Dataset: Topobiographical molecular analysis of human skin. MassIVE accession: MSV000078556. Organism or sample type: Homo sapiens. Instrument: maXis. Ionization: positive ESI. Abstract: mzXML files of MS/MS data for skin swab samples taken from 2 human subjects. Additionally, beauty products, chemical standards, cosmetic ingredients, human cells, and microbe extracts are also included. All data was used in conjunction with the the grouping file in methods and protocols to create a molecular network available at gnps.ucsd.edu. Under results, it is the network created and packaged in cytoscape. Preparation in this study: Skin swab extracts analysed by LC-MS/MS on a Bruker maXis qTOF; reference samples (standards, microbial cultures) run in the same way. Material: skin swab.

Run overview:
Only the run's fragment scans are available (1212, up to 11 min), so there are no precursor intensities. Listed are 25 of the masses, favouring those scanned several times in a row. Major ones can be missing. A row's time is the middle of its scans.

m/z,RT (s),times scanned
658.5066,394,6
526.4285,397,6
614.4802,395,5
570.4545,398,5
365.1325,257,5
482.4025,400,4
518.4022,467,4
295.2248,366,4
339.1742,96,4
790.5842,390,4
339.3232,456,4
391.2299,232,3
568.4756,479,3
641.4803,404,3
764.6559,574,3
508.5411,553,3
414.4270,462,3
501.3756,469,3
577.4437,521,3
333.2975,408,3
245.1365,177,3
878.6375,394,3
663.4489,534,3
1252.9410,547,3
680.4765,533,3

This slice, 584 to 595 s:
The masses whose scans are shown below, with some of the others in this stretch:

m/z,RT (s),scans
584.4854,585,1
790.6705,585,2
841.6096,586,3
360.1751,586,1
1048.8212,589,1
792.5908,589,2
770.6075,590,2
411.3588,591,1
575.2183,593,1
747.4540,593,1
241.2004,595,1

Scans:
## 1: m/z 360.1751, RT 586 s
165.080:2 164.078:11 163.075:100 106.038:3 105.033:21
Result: [M+NH4]+ of C20H22O5; probably Di(propylene glycol) dibenzoate, CC(COCC(C)OC(=O)c1ccccc1)OC(=O)c1ccccc1 or a near isomer.
Peak assignments:
105.033 = C7H5O+
163.075 = C10H11O2+
Candidates for C20H22O5 [M+NH4]+, with the chance of each:
Di(propylene glycol) dibenzoate, CC(COCC(C)OC(=O)c1ccccc1)OC(=O)c1ccccc1: 34%
2-(2-benzoyloxypropoxy)propyl benzoate, CC(COC(=O)c1ccccc1)OCC(C)OC(=O)c1ccccc1: 14%
2-(1-benzoyloxypropan-2-yloxy)propyl benzoate, CC(COC(=O)c1ccccc1)OC(C)COC(=O)c1ccccc1: 6%
3-(3-benzoyloxypropoxy)propyl benzoate, O=C(OCCCOCCCOC(=O)c1ccccc1)c1ccccc1: 4%
not listed: 42%

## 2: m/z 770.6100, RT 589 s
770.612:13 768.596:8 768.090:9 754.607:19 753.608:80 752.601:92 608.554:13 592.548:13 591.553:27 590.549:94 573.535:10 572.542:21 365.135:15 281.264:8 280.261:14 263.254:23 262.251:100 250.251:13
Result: Likely formula C44H83NO9 ([M+H]+, ion C44H84NO9+).
Peak assignments:
250.251 = C17H32N+
262.251 = C18H32N+
280.261 = C18H34NO+
572.542 = C38H70NO2+
573.535 = C42H69+
590.549 = C38H72NO3+
592.548 = C41H70NO+
608.554 = C38H74NO4+
752.601 = C44H82NO8+
770.612 = C44H84NO9+ (precursor)

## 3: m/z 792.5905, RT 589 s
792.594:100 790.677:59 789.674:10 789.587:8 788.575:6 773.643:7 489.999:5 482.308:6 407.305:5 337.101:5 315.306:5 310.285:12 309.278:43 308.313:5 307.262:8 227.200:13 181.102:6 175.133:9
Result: Comes out with scan 2, and together they fit one molecule, C44H83NO9, as [M+H]+ there and [M+Na]+ here. That would make the ion C44H83NNaO9+.
Peak assignments:
175.133 = C9H19O3+
227.200 = C14H27O2+
315.306 = C23H39+
792.594 = C44H83NNaO9+ (precursor)

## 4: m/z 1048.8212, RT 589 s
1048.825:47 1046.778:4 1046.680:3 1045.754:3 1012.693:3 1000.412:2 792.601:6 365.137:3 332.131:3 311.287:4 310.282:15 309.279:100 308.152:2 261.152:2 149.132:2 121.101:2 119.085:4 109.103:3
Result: Best ion formula, uncertain: C58H114NO14+.
Peak assignments:
119.085 = C9H11+
309.279 = C20H37O2+
1048.825 = C58H114NO14+ (precursor)
Candidates for C58H110O14 [M+NH4]+, with the chance of each:
CCCCCCCCC=CCCCCCCCC(=O)OCCOCCOCCOCCOCCOCCOCCOCCOCCOCCOCCOC(=O)CCCCCCCC=CCCCCCCCC (in silico): 20%
not listed: 80%

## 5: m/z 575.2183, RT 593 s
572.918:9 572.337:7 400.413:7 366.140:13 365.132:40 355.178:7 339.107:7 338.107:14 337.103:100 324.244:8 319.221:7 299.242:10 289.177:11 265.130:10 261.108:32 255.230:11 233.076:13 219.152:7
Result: Best ion formula, uncertain: C31H36NaO9+. A better scan would help confirm this.
Peak assignments:
233.076 = C11H14NaO4+
365.132 = C20H22NaO5+

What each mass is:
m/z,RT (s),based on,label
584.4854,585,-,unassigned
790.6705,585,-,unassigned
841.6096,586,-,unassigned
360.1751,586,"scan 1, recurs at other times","likely Di(propylene glycol) dibenzoate or an isomer, C20H22O5 [M+NH4]+, usually a lab contaminant (perhaps background, or a peak's tail)"
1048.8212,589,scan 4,tentatively C58H114NO14+
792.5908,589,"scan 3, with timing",probably [M+Na]+ of the molecule that gives 770.6075 (C44H83NO9)
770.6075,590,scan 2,probably C44H83NO9 [M+H]+
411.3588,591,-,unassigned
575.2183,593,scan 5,tentatively C31H36NaO9+
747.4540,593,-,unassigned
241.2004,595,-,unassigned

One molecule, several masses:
- At 590 s, 2 masses probably come from one molecule, C44H83NO9: 770.6075 [M+H]+ and 792.5908 [M+Na]+.